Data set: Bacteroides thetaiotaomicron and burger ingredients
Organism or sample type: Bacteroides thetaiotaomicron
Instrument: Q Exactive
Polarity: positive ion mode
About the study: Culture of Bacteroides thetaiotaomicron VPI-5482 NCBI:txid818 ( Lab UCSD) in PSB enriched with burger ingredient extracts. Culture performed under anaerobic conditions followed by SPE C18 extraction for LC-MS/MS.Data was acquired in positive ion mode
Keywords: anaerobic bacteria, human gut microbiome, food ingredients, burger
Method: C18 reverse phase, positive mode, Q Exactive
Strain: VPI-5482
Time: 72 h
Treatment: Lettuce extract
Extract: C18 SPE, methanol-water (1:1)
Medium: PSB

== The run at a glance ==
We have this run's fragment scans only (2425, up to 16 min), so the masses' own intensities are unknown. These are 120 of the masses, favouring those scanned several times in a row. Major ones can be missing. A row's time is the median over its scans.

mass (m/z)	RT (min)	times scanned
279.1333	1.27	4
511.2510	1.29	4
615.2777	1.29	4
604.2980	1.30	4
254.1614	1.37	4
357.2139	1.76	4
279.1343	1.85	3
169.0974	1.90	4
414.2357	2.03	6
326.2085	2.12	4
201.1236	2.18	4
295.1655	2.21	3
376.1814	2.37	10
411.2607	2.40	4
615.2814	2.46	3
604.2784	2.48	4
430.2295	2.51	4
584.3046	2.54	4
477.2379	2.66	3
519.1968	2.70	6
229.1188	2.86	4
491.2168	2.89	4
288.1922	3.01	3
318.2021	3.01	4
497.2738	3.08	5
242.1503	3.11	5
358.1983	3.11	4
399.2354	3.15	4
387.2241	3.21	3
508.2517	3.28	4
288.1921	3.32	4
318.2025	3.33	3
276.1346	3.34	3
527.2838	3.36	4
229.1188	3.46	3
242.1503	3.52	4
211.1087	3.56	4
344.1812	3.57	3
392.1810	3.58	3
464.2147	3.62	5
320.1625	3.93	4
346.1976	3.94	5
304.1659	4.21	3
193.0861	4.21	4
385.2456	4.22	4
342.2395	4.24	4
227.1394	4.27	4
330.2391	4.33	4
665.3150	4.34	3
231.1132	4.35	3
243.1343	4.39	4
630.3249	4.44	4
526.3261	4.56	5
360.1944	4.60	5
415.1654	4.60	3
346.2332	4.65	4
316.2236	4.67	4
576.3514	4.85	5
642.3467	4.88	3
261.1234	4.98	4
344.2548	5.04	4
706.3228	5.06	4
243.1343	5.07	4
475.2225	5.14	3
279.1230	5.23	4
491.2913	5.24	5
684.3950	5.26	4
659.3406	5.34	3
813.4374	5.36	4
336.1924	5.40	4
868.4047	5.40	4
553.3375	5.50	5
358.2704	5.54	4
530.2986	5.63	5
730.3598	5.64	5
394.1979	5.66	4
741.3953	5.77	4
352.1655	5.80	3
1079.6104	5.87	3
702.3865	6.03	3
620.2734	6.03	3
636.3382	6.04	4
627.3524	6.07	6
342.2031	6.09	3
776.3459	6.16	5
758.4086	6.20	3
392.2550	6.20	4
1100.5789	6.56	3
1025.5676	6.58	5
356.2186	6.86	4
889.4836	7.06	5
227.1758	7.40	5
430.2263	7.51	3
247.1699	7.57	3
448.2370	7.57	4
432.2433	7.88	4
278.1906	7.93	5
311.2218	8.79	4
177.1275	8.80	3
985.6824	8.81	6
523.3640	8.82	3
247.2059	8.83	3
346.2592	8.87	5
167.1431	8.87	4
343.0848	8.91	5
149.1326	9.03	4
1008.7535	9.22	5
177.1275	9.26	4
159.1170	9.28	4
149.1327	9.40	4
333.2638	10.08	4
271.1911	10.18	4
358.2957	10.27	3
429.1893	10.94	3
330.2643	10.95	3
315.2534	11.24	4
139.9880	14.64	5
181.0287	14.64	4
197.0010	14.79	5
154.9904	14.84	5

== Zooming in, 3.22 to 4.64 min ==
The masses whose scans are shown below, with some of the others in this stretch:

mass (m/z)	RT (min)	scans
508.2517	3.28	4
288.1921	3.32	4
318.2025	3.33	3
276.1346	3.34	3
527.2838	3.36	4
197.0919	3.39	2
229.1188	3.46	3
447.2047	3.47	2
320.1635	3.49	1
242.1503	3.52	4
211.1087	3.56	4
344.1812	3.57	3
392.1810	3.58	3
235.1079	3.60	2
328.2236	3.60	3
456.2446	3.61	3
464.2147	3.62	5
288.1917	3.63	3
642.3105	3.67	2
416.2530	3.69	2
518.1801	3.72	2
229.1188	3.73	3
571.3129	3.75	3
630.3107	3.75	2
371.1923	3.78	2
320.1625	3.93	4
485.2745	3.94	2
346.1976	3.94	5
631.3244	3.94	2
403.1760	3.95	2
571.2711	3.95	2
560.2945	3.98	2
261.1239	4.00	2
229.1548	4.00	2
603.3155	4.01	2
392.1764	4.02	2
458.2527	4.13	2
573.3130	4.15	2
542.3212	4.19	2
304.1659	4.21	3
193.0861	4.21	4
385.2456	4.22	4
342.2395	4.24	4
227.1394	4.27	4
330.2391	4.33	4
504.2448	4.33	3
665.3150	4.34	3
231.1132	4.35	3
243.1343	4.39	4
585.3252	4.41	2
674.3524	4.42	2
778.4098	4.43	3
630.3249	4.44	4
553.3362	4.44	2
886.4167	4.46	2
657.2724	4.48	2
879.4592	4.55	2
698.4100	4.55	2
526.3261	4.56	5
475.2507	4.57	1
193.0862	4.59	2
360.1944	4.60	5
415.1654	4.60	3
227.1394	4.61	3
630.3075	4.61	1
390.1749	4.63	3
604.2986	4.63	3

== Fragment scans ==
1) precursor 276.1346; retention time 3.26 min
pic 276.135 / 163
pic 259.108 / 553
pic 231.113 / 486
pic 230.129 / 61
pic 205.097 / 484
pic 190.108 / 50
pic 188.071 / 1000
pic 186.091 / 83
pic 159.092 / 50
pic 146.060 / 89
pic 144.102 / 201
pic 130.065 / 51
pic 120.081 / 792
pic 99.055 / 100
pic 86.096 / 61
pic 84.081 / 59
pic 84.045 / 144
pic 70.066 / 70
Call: Composition C14H18N3O3+; not identified further.
Peak assignments:
- 276.135: precursor
- 259.108: C14H15N2O3+ loss of NH3
- 231.113: C13H15N2O2+ loss of CH3NO
- 230.129: C13H16N3O+ loss of CH2O2
- 205.097: C11H13N2O2+ loss of C3H5NO
- 188.071: C11H10NO2+ loss of C3H8N2O
- 186.091: C12H12NO+ loss of C2H6N2O2
- 159.092: C10H11N2+ loss of C4H7NO3
- 146.060: C9H8NO+ loss of C5H10N2O2
- 144.102: C7H14NO2+ loss of C7H4N2O
- 130.065: C9H8N+ loss of C5H10N2O3
- 120.081: C8H10N+ loss of C6H8N2O3
- 99.055: C4H7N2O+ loss of C10H11NO2
- 86.096: C5H12N+ loss of C9H6N2O3
- 84.081: C5H10N+ loss of C9H8N2O3
- 84.045: C4H6NO+ loss of C10H12N2O2
- 70.066: C4H8N+

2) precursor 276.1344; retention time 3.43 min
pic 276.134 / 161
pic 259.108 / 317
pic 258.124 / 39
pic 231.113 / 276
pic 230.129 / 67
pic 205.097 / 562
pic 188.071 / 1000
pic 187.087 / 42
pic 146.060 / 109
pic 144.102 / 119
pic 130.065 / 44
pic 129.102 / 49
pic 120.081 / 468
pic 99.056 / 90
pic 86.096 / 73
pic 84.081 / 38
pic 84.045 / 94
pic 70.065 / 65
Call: [M+H]+ of C14H17N3O3; a weak lead is Alanyl-tryptophan, CC(N)C(=O)NC(Cc1c[nH]c2ccccc12)C(=O)O or something close to it.
Peak assignments:
- 276.134: precursor
- 259.108: C14H15N2O3+ loss of NH3
- 231.113: C13H15N2O2+ loss of CH3NO
- 230.129: C13H16N3O+ loss of CH2O2
- 205.097: C11H13N2O2+ loss of C3H5NO
- 188.071: C11H10NO2+ loss of C3H8N2O
- 187.087: C11H11N2O+ loss of C3H7NO2
- 146.060: C9H8NO+ loss of C5H10N2O2
- 144.102: C7H14NO2+ loss of C7H4N2O
- 130.065: C9H8N+ loss of C5H10N2O3
- 129.102: C6H13N2O+ loss of C8H5NO2
- 120.081: C8H10N+ loss of C6H8N2O3
- 99.056: C4H7N2O+ loss of C10H11NO2
- 86.096: C5H12N+ loss of C9H6N2O3
- 84.045: C4H6NO+ loss of C10H12N2O2
- 70.065: C4H8N+

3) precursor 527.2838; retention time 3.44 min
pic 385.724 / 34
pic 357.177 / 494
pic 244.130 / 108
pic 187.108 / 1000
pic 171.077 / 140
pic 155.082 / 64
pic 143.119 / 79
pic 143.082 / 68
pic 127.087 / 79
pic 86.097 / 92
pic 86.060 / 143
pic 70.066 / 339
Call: C23H39N6O8+; most likely C23H38N6O8 as [M+H]+. No structure assigned.
Peak assignments:
- 357.177: C15H25N4O6+ loss of C8H14N2O2
- 244.130: C10H18N3O4+
- 187.108: C8H15N2O3+
- 171.077: C7H11N2O3+
- 155.082: C7H11N2O2+
- 143.119: C7H15N2O+
- 143.082: C6H11N2O2+
- 127.087: C6H11N2O+
- 86.097: C5H12N+
- 86.060: C4H8NO+
- 70.066: C4H8N+

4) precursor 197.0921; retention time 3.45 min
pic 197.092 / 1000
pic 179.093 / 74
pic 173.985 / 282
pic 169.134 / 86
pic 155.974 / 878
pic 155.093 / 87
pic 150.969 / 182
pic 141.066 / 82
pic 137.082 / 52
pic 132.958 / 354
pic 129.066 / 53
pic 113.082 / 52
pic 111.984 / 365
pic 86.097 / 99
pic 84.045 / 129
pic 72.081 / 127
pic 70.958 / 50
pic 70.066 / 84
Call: Tentative composition C9H13N2O3+. May be an in-source fragment. Much of the strong signal is not assigned to this ion.

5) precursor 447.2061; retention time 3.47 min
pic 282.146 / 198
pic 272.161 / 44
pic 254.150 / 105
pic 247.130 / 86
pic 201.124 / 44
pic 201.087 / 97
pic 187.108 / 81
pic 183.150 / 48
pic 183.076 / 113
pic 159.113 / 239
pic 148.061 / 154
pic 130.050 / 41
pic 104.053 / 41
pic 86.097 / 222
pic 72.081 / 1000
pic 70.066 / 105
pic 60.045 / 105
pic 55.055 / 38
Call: Low-mass fragments fit 159.113 C7H15N2O2+, 148.061 C5H10NO4+, 86.097 C5H12N+, 72.081 C4H10N+, 70.066 C4H8N+, 60.045 C2H6NO+. Commonly read as 86.097 (leucine or isoleucine immonium), though other structures fit. Candidate ion formulas, none certain: C22H31N4O4S+, score 0.49. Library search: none.

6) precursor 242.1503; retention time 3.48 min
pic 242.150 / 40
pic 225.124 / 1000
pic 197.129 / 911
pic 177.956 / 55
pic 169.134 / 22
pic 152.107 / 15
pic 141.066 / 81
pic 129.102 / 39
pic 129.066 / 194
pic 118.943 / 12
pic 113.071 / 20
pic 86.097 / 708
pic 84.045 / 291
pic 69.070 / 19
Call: [M+H]+ of C11H19N3O3; a weak lead is CC(C)CC1NC(=O)C(CCC(N)=O)NC1=O or something close to it.
Peak assignments:
- 242.150: precursor
- 225.124: C11H17N2O3+ loss of NH3
- 197.129: C10H17N2O2+ loss of CH3NO
- 141.066: C6H9N2O2+ loss of C5H11NO
- 129.066: C5H9N2O2+ loss of C6H11NO
- 86.097: C5H12N+ loss of C6H8N2O3
- 84.045: C4H6NO+ loss of C7H14N2O2

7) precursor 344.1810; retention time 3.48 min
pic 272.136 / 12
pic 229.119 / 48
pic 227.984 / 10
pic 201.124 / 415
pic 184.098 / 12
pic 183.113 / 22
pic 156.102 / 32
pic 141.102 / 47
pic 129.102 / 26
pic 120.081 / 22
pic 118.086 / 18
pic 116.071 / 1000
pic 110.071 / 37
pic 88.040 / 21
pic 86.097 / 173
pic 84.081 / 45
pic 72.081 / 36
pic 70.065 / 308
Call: [M+H]+ of C15H25N3O6; a weak lead is Asp-Ile-Pro, CCC(C)C(NC(=O)C(N)CC(=O)O)C(=O)N1CCCC1C(=O)O or something close to it. Class: Carboxylic acids and derivatives.
Peak assignments:
- 229.119: C10H17N2O4+ loss of C5H9NO2
- 201.124: C9H17N2O3+ loss of C6H9NO3
- 141.102: C7H13N2O+
- 116.071: C5H10NO2+
- 86.097: C5H12N+
- 84.081: C5H10N+
- 70.065: C4H8N+

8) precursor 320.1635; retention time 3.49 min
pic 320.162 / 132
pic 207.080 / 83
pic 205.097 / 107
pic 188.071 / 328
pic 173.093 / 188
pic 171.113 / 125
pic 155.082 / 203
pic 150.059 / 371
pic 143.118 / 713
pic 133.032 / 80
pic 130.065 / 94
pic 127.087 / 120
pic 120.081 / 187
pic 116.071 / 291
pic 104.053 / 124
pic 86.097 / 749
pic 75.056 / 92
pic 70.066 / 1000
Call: Tentative composition C16H22N3O4+.
Structure candidates for C16H21N3O4 [M+H]+, most likely first:
- Pro-Gly-Phe, O=C(CNC(=O)C1CCCN1)NC(Cc1ccccc1)C(=O)O: 0.13
- Phe-Pro-Gly, NC(Cc1ccccc1)C(=O)N1CCCC1C(=O)NCC(=O)O: 0.08
- Gly-Pro-Phe, NCC(=O)N1CCCC1C(=O)NC(Cc1ccccc1)C(=O)O: 0.06
- something else: 0.73
Peak assignments:
- 320.162: precursor
- 207.080: C15H11O+
- 205.097: C11H13N2O2+ loss of C5H9NO2
- 188.071: C11H10NO2+ loss of C5H12N2O2
- 173.093: C7H13N2O3+ loss of C9H9NO
- 171.113: C8H15N2O2+ loss of C8H7NO2
- 155.082: C7H11N2O2+ loss of C9H11NO2
- 143.118: C7H15N2O+ loss of C9H7NO3
- 130.065: C9H8N+ loss of C7H14N2O4
- 127.087: C6H11N2O+ loss of C10H11NO3
- 120.081: C8H10N+
- 116.071: C5H10NO2+
- 86.097: C5H12N+
- 75.056: C2H7N2O+
- 70.066: C4H8N+

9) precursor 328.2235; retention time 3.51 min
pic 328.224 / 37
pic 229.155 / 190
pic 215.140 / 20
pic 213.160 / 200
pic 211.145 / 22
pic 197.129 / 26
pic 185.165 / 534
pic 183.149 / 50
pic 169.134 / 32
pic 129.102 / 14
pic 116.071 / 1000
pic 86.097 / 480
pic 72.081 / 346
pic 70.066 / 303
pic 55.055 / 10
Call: C16H30N3O4+; most likely C16H29N3O4 as [M+H]+. No structure assigned.
Structure candidates for C16H29N3O4 [M+H]+, most likely first:
- Ile-Val-Pro, CCC(C)C(N)C(=O)NC(C(=O)N1CCCC1C(=O)O)C(C)C: 0.10
- Val-Ile-Pro, CCC(C)C(NC(=O)C(N)C(C)C)C(=O)N1CCCC1C(=O)O: 0.08
- Leu-Val-Pro, CC(C)CC(N)C(=O)NC(C(=O)N1CCCC1C(=O)O)C(C)C: 0.06
- Val-Leu-Pro, CC(C)CC(NC(=O)C(N)C(C)C)C(=O)N1CCCC1C(=O)O: 0.04
- something else: 0.72
Peak assignments:
- 328.224: precursor
- 229.155: C11H21N2O3+ loss of C5H9NO
- 213.160: C11H21N2O2+ loss of C5H9NO2
- 185.165: C10H21N2O+ loss of C6H9NO3
- 183.149: C10H19N2O+ loss of C6H11NO3
- 116.071: C5H10NO2+
- 86.097: C5H12N+
- 72.081: C4H10N+
- 70.066: C4H8N+

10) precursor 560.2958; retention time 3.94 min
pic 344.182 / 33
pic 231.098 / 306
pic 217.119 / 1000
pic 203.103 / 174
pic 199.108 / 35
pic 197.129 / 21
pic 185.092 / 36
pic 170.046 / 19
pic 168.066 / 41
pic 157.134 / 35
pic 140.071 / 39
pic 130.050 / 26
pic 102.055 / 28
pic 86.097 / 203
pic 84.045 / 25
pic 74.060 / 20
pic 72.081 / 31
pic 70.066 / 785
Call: C24H42N5O10+; most likely C24H41N5O10 as [M+H]+. No structure assigned.
Structure candidates for C24H41N5O10 [M+H]+, most likely first:
- CCC(C)C(NC(=O)C(CCC(=O)O)NC(=O)C(N)C(C)O)C(=O)N1CCCC1C(=O)NC(C(=O)O)C(C)O (in silico): 0.20
- something else: 0.80
Peak assignments:
- 231.098: C9H15N2O5+
- 217.119: C9H17N2O4+
- 203.103: C8H15N2O4+
- 168.066: C8H10NO3+
- 86.097: C5H12N+
- 70.066: C4H8N+

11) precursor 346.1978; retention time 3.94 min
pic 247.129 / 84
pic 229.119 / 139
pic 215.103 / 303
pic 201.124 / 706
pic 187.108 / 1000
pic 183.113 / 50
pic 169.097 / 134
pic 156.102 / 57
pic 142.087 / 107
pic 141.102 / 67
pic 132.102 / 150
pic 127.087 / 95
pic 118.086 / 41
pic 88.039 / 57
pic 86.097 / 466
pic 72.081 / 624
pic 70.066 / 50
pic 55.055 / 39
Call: C15H28N3O6+; most likely C15H27N3O6 as [M+H]+. No structure assigned.
Structure candidates for C15H27N3O6 [M+H]+, most likely first:
- Val-Asp-Ile, CCC(C)C(NC(=O)C(CC(=O)O)NC(=O)C(N)C(C)C)C(=O)O: 0.09
- Val-Asp-Leu, CC(C)CC(NC(=O)C(CC(=O)O)NC(=O)C(N)C(C)C)C(=O)O: 0.07
- something else: 0.84
Peak assignments:
- 247.129: C10H19N2O5+ loss of C5H9NO
- 229.119: C10H17N2O4+ loss of C5H11NO2
- 215.103: C9H15N2O4+ loss of C6H13NO2
- 201.124: C9H17N2O3+ loss of C6H11NO3
- 187.108: C8H15N2O3+ loss of C7H13NO3
- 183.113: C9H15N2O2+ loss of C6H13NO4
- 169.097: C8H13N2O2+ loss of C7H15NO4
- 156.102: C8H14NO2+ loss of C7H14N2O4
- 142.087: C7H12NO2+
- 141.102: C7H13N2O+
- 132.102: C6H14NO2+
- 127.087: C6H11N2O+
- 118.086: C5H12NO2+
- 88.039: C3H6NO2+
- 86.097: C5H12N+
- 72.081: C4H10N+
- 70.066: C4H8N+

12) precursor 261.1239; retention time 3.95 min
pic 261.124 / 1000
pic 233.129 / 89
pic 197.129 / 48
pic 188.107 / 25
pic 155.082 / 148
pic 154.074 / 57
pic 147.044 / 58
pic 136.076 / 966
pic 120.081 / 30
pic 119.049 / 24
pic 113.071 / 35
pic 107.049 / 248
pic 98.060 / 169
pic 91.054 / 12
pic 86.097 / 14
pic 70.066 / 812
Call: C14H16N2O3, seen as [M+H]+. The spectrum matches cyclo(tyrosyl-prolyl), O=C1C(Cc2ccc(O)cc2)N=C(O)C2CCCN12 (MSI level 2).
Peak assignments:
- 261.124: precursor
- 233.129: C13H17N2O2+ loss of CO
- 188.107: C12H14NO+ loss of C2H3NO2
- 155.082: C7H11N2O2+ (piece *C1N=C(O)C2CCCN2C1=O)
- 147.044: C9H7O2+ loss of C5H10N2O
- 136.076: C8H10NO+ tyrosine immonium
- 119.049: C8H7O+ loss of C6H10N2O2
- 113.071: C5H9N2O+ loss of C9H8O2
- 107.049: C7H7O+ hydroxybenzyl
- 98.060: C5H8NO+ loss of C9H9NO2
- 70.066: C4H8N+ pyrrolinium (proline/pyrrolidine immonium)

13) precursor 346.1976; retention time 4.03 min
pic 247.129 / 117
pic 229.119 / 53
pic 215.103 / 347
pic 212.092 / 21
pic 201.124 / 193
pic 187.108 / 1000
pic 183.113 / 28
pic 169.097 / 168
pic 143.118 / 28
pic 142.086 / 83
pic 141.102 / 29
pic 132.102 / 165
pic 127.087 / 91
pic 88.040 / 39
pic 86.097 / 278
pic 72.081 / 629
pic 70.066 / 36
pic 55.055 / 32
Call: C15H28N3O6+; most likely C15H27N3O6 as [M+H]+. No structure assigned.
Structure candidates for C15H27N3O6 [M+H]+, most likely first:
- Val-Asp-Ile, CCC(C)C(NC(=O)C(CC(=O)O)NC(=O)C(N)C(C)C)C(=O)O: 0.09
- Val-Asp-Leu, CC(C)CC(NC(=O)C(CC(=O)O)NC(=O)C(N)C(C)C)C(=O)O: 0.07
- something else: 0.84
Peak assignments:
- 247.129: C10H19N2O5+ loss of C5H9NO
- 229.119: C10H17N2O4+ loss of C5H11NO2
- 215.103: C9H15N2O4+ loss of C6H13NO2
- 201.124: C9H17N2O3+ loss of C6H11NO3
- 187.108: C8H15N2O3+ loss of C7H13NO3
- 169.097: C8H13N2O2+ loss of C7H15NO4
- 142.086: C7H12NO2+
- 132.102: C6H14NO2+
- 127.087: C6H11N2O+
- 86.097: C5H12N+
- 72.081: C4H10N+

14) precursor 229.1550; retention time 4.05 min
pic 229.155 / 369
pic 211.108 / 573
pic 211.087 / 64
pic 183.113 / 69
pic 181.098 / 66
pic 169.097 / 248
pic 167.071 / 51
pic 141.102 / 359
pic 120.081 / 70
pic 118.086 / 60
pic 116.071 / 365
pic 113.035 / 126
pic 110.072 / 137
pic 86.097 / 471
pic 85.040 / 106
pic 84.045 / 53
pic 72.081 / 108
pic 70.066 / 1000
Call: Composition C11H21N2O3+; not identified further. May be an in-source fragment.
Peak assignments:
- 229.155: precursor
- 183.113: C9H15N2O2+ loss of C2H6O
- 181.098: C9H13N2O2+
- 169.097: C8H13N2O2+ loss of C3H8O
- 141.102: C7H13N2O+ loss of C4H8O2
- 120.081: C8H10N+
- 118.086: C5H12NO2+ loss of C6H9NO
- 116.071: C5H10NO2+ loss of C6H11NO
- 113.035: C4H5N2O2+ loss of C7H16O
- 86.097: C5H12N+ loss of C6H9NO3
- 85.040: C3H5N2O+ loss of C8H16O2
- 84.045: C4H6NO+ loss of C7H15NO2
- 72.081: C4H10N+ loss of C7H11NO3
- 70.066: C4H8N+ loss of C7H13NO3

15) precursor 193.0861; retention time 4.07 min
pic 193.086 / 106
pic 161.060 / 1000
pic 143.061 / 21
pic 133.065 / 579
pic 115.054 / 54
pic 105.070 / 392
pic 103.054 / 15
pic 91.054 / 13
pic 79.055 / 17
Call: Composition C11H13O3+; not identified further. Class: Phenols.
Peak assignments:
- 193.086: precursor
- 161.060: C10H9O2+ loss of CH4O
- 133.065: C9H9O+ loss of C2H4O2
- 115.054: C9H7+ loss of C2H6O3
- 105.070: C8H9+ loss of C3H4O3

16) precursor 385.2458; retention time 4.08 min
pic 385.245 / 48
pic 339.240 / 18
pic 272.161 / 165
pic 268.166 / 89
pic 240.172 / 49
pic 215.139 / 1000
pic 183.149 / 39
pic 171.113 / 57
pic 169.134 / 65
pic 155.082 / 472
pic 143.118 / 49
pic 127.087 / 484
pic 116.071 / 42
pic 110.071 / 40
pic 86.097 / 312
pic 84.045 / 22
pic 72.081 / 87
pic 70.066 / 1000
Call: C18H33N4O5+; most likely C18H32N4O5 as [M+H]+. No structure assigned.
Structure candidates for C18H32N4O5 [M+H]+, most likely first:
- CC(C)CC(N)C(=O)NCC(=O)N1CCCC1C(=O)NC(C(=O)O)C(C)C (in silico): 0.11
- CCC(C)C(N)C(=O)NCC(=O)N1CCCC1C(=O)NC(C(=O)O)C(C)C (in silico): 0.09
- something else: 0.80
Peak assignments:
- 385.245: precursor
- 272.161: C12H22N3O4+ loss of C6H11NO
- 268.166: C13H22N3O3+ loss of C5H11NO2
- 240.172: C12H22N3O2+ loss of C6H11NO3
- 215.139: C10H19N2O3+ loss of C8H14N2O2
- 171.113: C8H15N2O2+
- 169.134: C9H17N2O+
- 155.082: C7H11N2O2+
- 143.118: C7H15N2O+
- 127.087: C6H11N2O+
- 116.071: C5H10NO2+
- 110.071: C5H8N3+
- 86.097: C5H12N+
- 72.081: C4H10N+
- 70.066: C4H8N+

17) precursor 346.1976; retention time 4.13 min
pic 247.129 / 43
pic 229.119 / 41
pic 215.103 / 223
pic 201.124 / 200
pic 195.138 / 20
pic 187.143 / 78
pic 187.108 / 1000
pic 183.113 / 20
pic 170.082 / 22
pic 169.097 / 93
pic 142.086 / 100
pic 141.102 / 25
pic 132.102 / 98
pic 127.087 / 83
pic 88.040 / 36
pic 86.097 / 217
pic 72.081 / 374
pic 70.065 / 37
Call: C15H28N3O6+; most likely C15H27N3O6 as [M+H]+. No structure assigned.
Structure candidates for C15H27N3O6 [M+H]+, most likely first:
- Val-Asp-Ile, CCC(C)C(NC(=O)C(CC(=O)O)NC(=O)C(N)C(C)C)C(=O)O: 0.09
- Val-Asp-Leu, CC(C)CC(NC(=O)C(CC(=O)O)NC(=O)C(N)C(C)C)C(=O)O: 0.07
- something else: 0.84
Peak assignments:
- 247.129: C10H19N2O5+ loss of C5H9NO
- 229.119: C10H17N2O4+ loss of C5H11NO2
- 215.103: C9H15N2O4+ loss of C6H13NO2
- 201.124: C9H17N2O3+ loss of C6H11NO3
- 187.143: C9H19N2O2+ loss of C6H9NO4
- 187.108: C8H15N2O3+ loss of C7H13NO3
- 169.097: C8H13N2O2+ loss of C7H15NO4
- 142.086: C7H12NO2+
- 132.102: C6H14NO2+
- 127.087: C6H11N2O+
- 86.097: C5H12N+
- 72.081: C4H10N+

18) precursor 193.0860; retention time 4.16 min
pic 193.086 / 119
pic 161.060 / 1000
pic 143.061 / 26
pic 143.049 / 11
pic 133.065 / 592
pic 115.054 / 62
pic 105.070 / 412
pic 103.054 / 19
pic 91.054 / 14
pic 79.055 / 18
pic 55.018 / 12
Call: Composition C11H13O3+; not identified further. Class: Phenols.
Peak assignments:
- 193.086: precursor
- 161.060: C10H9O2+ loss of CH4O
- 133.065: C9H9O+ loss of C2H4O2
- 115.054: C9H7+ loss of C2H6O3
- 105.070: C8H9+ loss of C3H4O3

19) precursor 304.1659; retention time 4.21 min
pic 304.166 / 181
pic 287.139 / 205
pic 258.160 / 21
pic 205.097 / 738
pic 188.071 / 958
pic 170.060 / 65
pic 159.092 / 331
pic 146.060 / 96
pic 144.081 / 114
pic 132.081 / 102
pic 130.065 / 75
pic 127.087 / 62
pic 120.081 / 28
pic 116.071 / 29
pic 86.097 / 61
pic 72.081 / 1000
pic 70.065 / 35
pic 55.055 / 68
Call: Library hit: Val-trp; C16H21N3O3; [M+H]+; CC(C)C(N)C(=O)NC(Cc1c[nH]c2ccccc12)C(=O)O.
Peak assignments:
- 304.166: precursor
- 287.139: C16H19N2O3+ loss of NH3
- 258.160: C15H20N3O+ loss of CH2O2
- 205.097: C11H13N2O2+ (piece *NC(Cc1c[nH]c2ccccc12)C(=O)O)
- 188.071: C11H10NO2+ (piece *C(Cc1c[nH]c2ccccc12)C(=O)O)
- 170.060: C11H8NO+ loss of C5H14N2O2
- 159.092: C10H11N2+ tryptophan immonium
- 146.060: C9H8NO+ loss of C7H14N2O2
- 144.081: C10H10N+ loss of C6H12N2O3
- 132.081: C9H10N+ (piece *Cc1c[nH]c2ccccc12)
- 130.065: C9H8N+ indolylmethyl (quinolinium)
- 127.087: C6H11N2O+ loss of C10H11NO2
- 120.081: C8H10N+ loss of C8H12N2O3
- 116.071: C5H10NO2+ loss of C11H12N2O
- 86.097: C5H12N+
- 72.081: C4H10N+ valine immonium
- 70.065: C4H8N+
- 55.055: C4H7+

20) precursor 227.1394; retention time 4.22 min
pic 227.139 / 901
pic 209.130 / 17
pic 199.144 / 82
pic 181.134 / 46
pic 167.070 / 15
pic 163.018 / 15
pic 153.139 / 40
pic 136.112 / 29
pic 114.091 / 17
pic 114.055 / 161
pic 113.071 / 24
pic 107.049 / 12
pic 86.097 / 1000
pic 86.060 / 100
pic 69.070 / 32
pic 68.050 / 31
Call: C11H19N2O3+; most likely C11H18N2O3 as [M+H]+. No structure assigned.
Structure candidates for C11H18N2O3 [M+H]+, most likely first:
- CC(C)CC1NC(=O)C2C(O)CCN2C1=O: 0.27
- cyclo(L-Leu-L-4-Hyp), CC(C)CC1NC(=O)C2CC(O)CN2C1=O: 0.12
- cyclo(2-Hydroxy-Pro-Leu), CC(C)CC1NC(=O)C2(O)CCCN2C1=O: 0.09
- CCC(C)C1NC(=O)C2C(O)CCN2C1=O: 0.06
- CC(C)CC1N=C(O)C2CCC(O)N2C1=O: 0.06
- something else: 0.40
Peak assignments:
- 227.139: precursor
- 199.144: C10H19N2O2+ loss of CO
- 181.134: C10H17N2O+ loss of CH2O2
- 114.055: C5H8NO2+ loss of C6H11NO
- 86.097: C5H12N+ loss of C6H7NO3
- 86.060: C4H8NO+ loss of C7H11NO2

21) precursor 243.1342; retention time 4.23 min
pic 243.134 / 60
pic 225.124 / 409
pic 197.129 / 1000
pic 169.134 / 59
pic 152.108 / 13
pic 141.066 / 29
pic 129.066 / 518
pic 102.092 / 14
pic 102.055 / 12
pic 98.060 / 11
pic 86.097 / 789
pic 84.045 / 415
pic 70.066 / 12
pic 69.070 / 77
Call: Composition C11H19N2O4+; not identified further.
Peak assignments:
- 243.134: precursor
- 225.124: C11H17N2O3+ loss of H2O
- 197.129: C10H17N2O2+ loss of CH2O2
- 169.134: C9H17N2O+ loss of C2H2O3
- 129.066: C5H9N2O2+ loss of C6H10O2
- 86.097: C5H12N+ loss of C6H7NO4
- 84.045: C4H6NO+ loss of C7H13NO3
- 69.070: C5H9+ loss of C6H10N2O4

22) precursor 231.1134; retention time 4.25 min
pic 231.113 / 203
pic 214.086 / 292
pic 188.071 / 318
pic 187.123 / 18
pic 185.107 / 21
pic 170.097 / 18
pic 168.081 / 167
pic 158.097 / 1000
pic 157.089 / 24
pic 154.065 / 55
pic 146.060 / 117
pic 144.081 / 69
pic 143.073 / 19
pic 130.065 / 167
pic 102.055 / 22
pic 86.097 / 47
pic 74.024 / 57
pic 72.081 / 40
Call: [M+H]+ of Tetrahydroharman-3-carboxylic acid (C13H14N2O2); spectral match. CC1NC(C(=O)O)Cc2c1[nH]c1ccccc21.
Peak assignments:
- 231.113: precursor
- 214.086: C13H12NO2+ loss of NH3
- 188.071: C11H10NO2+ loss of C2H5N
- 187.123: C12H15N2+ loss of CO2
- 185.107: C12H13N2+ loss of CH2O2
- 170.097: C12H12N+ loss of CH3NO2
- 168.081: C12H10N+ loss of CH5NO2
- 158.097: C11H12N+ loss of C2H3NO2
- 154.065: C11H8N+ loss of C2H7NO2
- 146.060: C9H8NO+ loss of C4H7NO
- 144.081: C10H10N+ loss of C3H5NO2
- 130.065: C9H8N+ indolylmethyl (quinolinium)
- 102.055: C4H8NO2+ loss of C9H7N
- 74.024: C2H4NO2+ loss of C11H11N

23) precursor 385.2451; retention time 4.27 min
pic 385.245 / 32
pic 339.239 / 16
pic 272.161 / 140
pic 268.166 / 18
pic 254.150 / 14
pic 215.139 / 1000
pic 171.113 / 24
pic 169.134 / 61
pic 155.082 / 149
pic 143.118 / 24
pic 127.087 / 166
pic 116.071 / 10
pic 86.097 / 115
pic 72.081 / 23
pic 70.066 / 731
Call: C18H33N4O5+; most likely C18H32N4O5 as [M+H]+. No structure assigned. Class: Polypeptides.
Structure candidates for C18H32N4O5 [M+H]+, most likely first:
- CC(C)CC(N)C(=O)NCC(=O)N1CCCC1C(=O)NC(C(=O)O)C(C)C (in silico): 0.11
- CCC(C)C(N)C(=O)NCC(=O)N1CCCC1C(=O)NC(C(=O)O)C(C)C (in silico): 0.09
- something else: 0.80
Peak assignments:
- 385.245: precursor
- 272.161: C12H22N3O4+ loss of C6H11NO
- 215.139: C10H19N2O3+ loss of C8H14N2O2
- 169.134: C9H17N2O+
- 155.082: C7H11N2O2+
- 127.087: C6H11N2O+
- 86.097: C5H12N+
- 70.066: C4H8N+

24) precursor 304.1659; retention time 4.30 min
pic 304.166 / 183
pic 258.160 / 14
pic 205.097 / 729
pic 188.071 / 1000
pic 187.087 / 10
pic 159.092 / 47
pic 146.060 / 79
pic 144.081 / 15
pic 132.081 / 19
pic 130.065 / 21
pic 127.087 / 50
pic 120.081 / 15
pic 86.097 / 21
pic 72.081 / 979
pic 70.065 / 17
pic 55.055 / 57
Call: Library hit: Val-trp; C16H21N3O3; [M+H]+; c1cccc2[nH]cc(CC(NC(=O)C(N)C(C)C)C(=O)O)c12.
Peak assignments:
- 304.166: precursor
- 258.160: C15H20N3O+ loss of CH2O2
- 205.097: C11H13N2O2+ (piece *NC(Cc1c[nH]c2ccccc12)C(=O)O)
- 188.071: C11H10NO2+ (piece *C(Cc1c[nH]c2ccccc12)C(=O)O)
- 187.087: C11H11N2O+ loss of C5H11NO2
- 159.092: C10H11N2+ tryptophan immonium
- 146.060: C9H8NO+ loss of C7H14N2O2
- 144.081: C10H10N+ loss of C6H12N2O3
- 132.081: C9H10N+ (piece *Cc1c[nH]c2ccccc12)
- 130.065: C9H8N+ indolylmethyl (quinolinium)
- 127.087: C6H11N2O+ loss of C10H11NO2
- 120.081: C8H10N+ loss of C8H12N2O3
- 86.097: C5H12N+
- 72.081: C4H10N+ valine immonium
- 70.065: C4H8N+
- 55.055: C4H7+

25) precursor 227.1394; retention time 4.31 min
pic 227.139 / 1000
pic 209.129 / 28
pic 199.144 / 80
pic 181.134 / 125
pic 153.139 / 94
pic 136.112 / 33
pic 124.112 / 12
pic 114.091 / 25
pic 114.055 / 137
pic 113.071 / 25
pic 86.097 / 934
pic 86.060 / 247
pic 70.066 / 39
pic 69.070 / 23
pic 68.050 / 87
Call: C11H19N2O3+; most likely C11H18N2O3 as [M+H]+. No structure assigned.
Structure candidates for C11H18N2O3 [M+H]+, most likely first:
- CC(C)CC1NC(=O)C2C(O)CCN2C1=O: 0.27
- cyclo(L-Leu-L-4-Hyp), CC(C)CC1NC(=O)C2CC(O)CN2C1=O: 0.12
- cyclo(2-Hydroxy-Pro-Leu), CC(C)CC1NC(=O)C2(O)CCCN2C1=O: 0.09
- CCC(C)C1NC(=O)C2C(O)CCN2C1=O: 0.06
- CC(C)CC1N=C(O)C2CCC(O)N2C1=O: 0.06
- something else: 0.40
Peak assignments:
- 227.139: precursor
- 199.144: C10H19N2O2+ loss of CO
- 181.134: C10H17N2O+ loss of CH2O2
- 153.139: C9H17N2+ loss of C2H2O3
- 114.055: C5H8NO2+ loss of C6H11NO
- 86.097: C5H12N+ loss of C6H7NO3
- 86.060: C4H8NO+ loss of C7H11NO2
- 70.066: C4H8N+ loss of C7H11NO3
- 68.050: C4H6N+ loss of C7H13NO3

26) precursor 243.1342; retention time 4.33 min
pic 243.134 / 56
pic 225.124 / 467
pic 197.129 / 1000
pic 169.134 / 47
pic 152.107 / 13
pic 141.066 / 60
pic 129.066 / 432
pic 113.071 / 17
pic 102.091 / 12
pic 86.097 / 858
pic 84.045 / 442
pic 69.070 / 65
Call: C11H19N2O4+; most likely C11H18N2O4 as [M+H]+. No structure assigned.
Structure candidates for C11H18N2O4 [M+H]+, most likely first:
- 3-(5-butan-2-yl-3,6-dioxopiperazin-2-yl)propanoic acid, CCC(C)C1NC(=O)C(CCC(=O)O)NC1=O: 0.07
- PyroglutamylIsoleucine, CCC(C)C(NC(=O)C1CCC(=O)N1)C(=O)O: 0.06
- Pyroglutamylleucine, CC(C)CC(NC(=O)C1CCC(=O)N1)C(=O)O: 0.05
- something else: 0.82
Peak assignments:
- 243.134: precursor
- 225.124: C11H17N2O3+ loss of H2O
- 197.129: C10H17N2O2+ loss of CH2O2
- 169.134: C9H17N2O+ loss of C2H2O3
- 141.066: C6H9N2O2+ loss of C5H10O2
- 129.066: C5H9N2O2+ loss of C6H10O2
- 86.097: C5H12N+ loss of C6H7NO4
- 84.045: C4H6NO+ loss of C7H13NO3
- 69.070: C5H9+ loss of C6H10N2O4

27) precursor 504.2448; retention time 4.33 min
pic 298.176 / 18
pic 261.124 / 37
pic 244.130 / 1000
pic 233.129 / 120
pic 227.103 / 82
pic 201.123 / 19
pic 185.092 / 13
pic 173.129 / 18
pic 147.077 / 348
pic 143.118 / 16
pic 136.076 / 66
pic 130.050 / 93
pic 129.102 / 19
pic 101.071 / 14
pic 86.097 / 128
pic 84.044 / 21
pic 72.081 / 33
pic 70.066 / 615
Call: Composition C24H34N5O7+; not identified further. Class: Polypeptides.
Peak assignments:
- 244.130: C10H18N3O4+
- 233.129: C13H17N2O2+
- 227.103: C10H15N2O4+
- 147.077: C5H11N2O3+
- 136.076: C8H10NO+
- 130.050: C5H8NO3+
- 86.097: C5H12N+
- 70.066: C4H8N+

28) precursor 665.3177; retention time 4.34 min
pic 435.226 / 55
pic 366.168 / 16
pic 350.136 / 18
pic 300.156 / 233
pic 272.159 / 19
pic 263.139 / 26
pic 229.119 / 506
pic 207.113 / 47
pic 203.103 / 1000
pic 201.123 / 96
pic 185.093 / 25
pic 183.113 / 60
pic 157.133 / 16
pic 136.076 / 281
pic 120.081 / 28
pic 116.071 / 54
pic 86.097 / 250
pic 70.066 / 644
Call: C30H45N6O11+; most likely C30H44N6O11 as [M+H]+. No structure assigned.
Structure candidates for C30H44N6O11 [M+H]+, most likely first:
- CC(C)CC(N)C(=O)NC(CC(=O)O)C(=O)NC(C)C(=O)NC(Cc1ccc(O)cc1)C(=O)N1CCCC1C(=O)NC(CO)C(=O)O (in silico): 0.14
- something else: 0.86
Peak assignments:
- 300.156: C13H22N3O5+
- 229.119: C10H17N2O4+
- 207.113: C11H15N2O2+
- 203.103: C8H15N2O4+
- 201.123: C9H17N2O3+
- 183.113: C9H15N2O2+
- 136.076: C8H10NO+
- 116.071: C5H10NO2+
- 86.097: C5H12N+
- 70.066: C4H8N+

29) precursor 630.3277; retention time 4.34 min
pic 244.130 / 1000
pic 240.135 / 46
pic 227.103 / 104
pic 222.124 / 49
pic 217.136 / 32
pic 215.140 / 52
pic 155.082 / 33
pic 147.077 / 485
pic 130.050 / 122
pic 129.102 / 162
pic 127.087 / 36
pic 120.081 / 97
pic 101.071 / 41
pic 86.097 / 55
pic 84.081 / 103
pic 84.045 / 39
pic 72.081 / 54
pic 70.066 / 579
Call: C30H44N7O8+; most likely C30H43N7O8 as [M+H]+. No structure assigned.
Structure candidates for C30H43N7O8 [M+H]+, most likely first:
- NCCCCC(NC(=O)C1CCC(=O)N1)C(=O)NC(Cc1ccccc1)C(=O)N1CCCC1C(=O)NC(CCC(N)=O)C(=O)O (in silico): 0.23
- something else: 0.77
Peak assignments:
- 244.130: C10H18N3O4+
- 240.135: C11H18N3O3+
- 227.103: C10H15N2O4+
- 222.124: C11H16N3O2+
- 215.140: C10H19N2O3+
- 147.077: C5H11N2O3+
- 130.050: C5H8NO3+
- 129.102: C6H13N2O+
- 120.081: C8H10N+
- 101.071: C4H9N2O+
- 86.097: C5H12N+
- 84.081: C5H10N+
- 72.081: C4H10N+
- 70.066: C4H8N+

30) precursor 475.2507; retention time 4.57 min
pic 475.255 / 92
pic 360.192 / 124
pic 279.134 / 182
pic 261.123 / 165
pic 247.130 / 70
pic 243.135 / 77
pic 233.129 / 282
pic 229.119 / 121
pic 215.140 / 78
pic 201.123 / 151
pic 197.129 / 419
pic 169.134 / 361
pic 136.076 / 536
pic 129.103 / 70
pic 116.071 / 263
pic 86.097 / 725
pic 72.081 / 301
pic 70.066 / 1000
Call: Low-mass fragments fit 169.134 C9H17N2O+, 136.076 C8H10NO+, 129.103 C6H13N2O+, 116.071 C5H10NO2+, 86.097 C5H12N+, 72.081 C4H10N+, 70.066 C4H8N+. Commonly read as 136.076 (tyrosine immonium), 86.097 (leucine or isoleucine immonium), 70.066 (proline immonium), though other structures fit. No formula scored well. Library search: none.

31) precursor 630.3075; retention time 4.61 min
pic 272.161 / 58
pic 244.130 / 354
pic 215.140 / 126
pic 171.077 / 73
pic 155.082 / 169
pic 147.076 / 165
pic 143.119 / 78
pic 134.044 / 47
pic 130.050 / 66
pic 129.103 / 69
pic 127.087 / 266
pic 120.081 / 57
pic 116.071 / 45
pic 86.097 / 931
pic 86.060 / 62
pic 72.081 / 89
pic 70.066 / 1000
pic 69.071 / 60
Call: Low-mass fragments fit 155.082 C7H11N2O2+, 147.076 C5H11N2O3+, 130.050 C5H8NO3+, 129.103 C6H13N2O+, 127.087 C6H11N2O+, 120.081 C8H10N+, 86.097 C5H12N+, 86.060 C4H8NO+, 72.081 C4H10N+, 70.066 C4H8N+, 69.071 C5H9+. Commonly read as 86.097 (leucine or isoleucine immonium), 70.066 (proline immonium), though other structures fit. No formula scored well. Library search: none.

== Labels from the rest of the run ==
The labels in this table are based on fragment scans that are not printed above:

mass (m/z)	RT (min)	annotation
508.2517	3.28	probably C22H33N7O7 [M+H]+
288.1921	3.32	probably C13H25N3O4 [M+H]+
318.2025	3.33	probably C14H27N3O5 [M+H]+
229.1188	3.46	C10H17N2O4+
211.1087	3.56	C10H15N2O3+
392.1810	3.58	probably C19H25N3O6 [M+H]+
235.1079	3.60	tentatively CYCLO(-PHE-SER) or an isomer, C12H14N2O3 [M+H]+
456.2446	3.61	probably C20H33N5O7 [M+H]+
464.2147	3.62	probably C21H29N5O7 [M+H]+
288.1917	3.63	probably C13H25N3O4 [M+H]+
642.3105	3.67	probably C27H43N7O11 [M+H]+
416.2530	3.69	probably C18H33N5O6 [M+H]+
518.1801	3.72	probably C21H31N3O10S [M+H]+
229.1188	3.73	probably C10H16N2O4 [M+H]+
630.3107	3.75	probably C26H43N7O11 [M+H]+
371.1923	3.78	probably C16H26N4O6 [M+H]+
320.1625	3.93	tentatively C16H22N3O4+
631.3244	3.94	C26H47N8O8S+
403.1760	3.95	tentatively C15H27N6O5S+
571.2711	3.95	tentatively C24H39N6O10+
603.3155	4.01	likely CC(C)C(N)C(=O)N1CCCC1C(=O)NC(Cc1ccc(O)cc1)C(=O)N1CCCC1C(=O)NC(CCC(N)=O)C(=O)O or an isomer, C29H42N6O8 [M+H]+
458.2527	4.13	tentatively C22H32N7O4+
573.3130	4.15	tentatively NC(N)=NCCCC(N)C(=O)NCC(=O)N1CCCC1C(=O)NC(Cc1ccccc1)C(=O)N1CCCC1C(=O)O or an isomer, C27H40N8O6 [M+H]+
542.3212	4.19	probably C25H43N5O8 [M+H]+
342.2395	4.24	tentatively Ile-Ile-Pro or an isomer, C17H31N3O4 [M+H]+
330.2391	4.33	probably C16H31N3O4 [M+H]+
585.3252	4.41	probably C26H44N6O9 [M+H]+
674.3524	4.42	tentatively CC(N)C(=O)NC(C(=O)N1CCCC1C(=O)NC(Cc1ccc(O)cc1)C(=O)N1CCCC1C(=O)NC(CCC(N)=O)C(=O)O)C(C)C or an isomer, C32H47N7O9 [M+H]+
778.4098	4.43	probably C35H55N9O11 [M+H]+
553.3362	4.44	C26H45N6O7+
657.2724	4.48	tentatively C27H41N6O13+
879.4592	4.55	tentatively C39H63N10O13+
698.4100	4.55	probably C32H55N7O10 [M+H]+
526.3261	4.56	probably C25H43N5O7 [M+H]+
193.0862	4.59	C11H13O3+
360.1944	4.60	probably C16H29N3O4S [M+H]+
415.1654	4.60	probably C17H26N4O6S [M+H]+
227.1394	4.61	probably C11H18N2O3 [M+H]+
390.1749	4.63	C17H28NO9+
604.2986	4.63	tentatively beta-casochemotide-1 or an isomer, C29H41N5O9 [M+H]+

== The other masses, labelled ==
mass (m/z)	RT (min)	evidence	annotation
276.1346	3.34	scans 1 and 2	tentatively Alanyl-tryptophan or an isomer, C14H17N3O3 [M+H]+
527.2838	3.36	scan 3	probably C23H38N6O8 [M+H]+
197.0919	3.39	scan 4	tentatively C9H13N2O3+ (the spectrum may be mixed)
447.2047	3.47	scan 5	unlabelled
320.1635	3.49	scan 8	tentatively C16H22N3O4+
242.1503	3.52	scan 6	tentatively CC(C)CC1NC(=O)C(CCC(N)=O)NC1=O or an isomer, C11H19N3O3 [M+H]+
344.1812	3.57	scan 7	tentatively Asp-Ile-Pro or an isomer, C15H25N3O6 [M+H]+
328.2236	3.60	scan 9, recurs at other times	probably C16H29N3O4 [M+H]+ (perhaps background, or a peak's tail)
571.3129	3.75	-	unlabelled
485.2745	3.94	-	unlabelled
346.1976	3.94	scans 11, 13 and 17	probably C15H27N3O6 [M+H]+
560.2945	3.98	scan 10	probably C24H41N5O10 [M+H]+
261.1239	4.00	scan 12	putatively cyclo(tyrosyl-prolyl), C14H16N2O3 [M+H]+
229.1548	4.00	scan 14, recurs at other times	C11H21N2O3+ (perhaps background, or a peak's tail)
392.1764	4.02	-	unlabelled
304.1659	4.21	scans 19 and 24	putatively Val-trp, C16H21N3O3 [M+H]+
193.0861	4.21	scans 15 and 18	C11H13O3+
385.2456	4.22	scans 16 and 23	probably C18H32N4O5 [M+H]+
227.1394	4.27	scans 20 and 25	probably C11H18N2O3 [M+H]+
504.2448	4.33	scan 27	C24H34N5O7+
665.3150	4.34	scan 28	probably C30H44N6O11 [M+H]+
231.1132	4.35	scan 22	putatively Tetrahydroharman-3-carboxylic acid, C13H14N2O2 [M+H]+
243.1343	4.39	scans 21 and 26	probably C11H18N2O4 [M+H]+
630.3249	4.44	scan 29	probably C30H43N7O8 [M+H]+
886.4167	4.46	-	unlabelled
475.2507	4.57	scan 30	unlabelled
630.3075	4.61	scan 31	unlabelled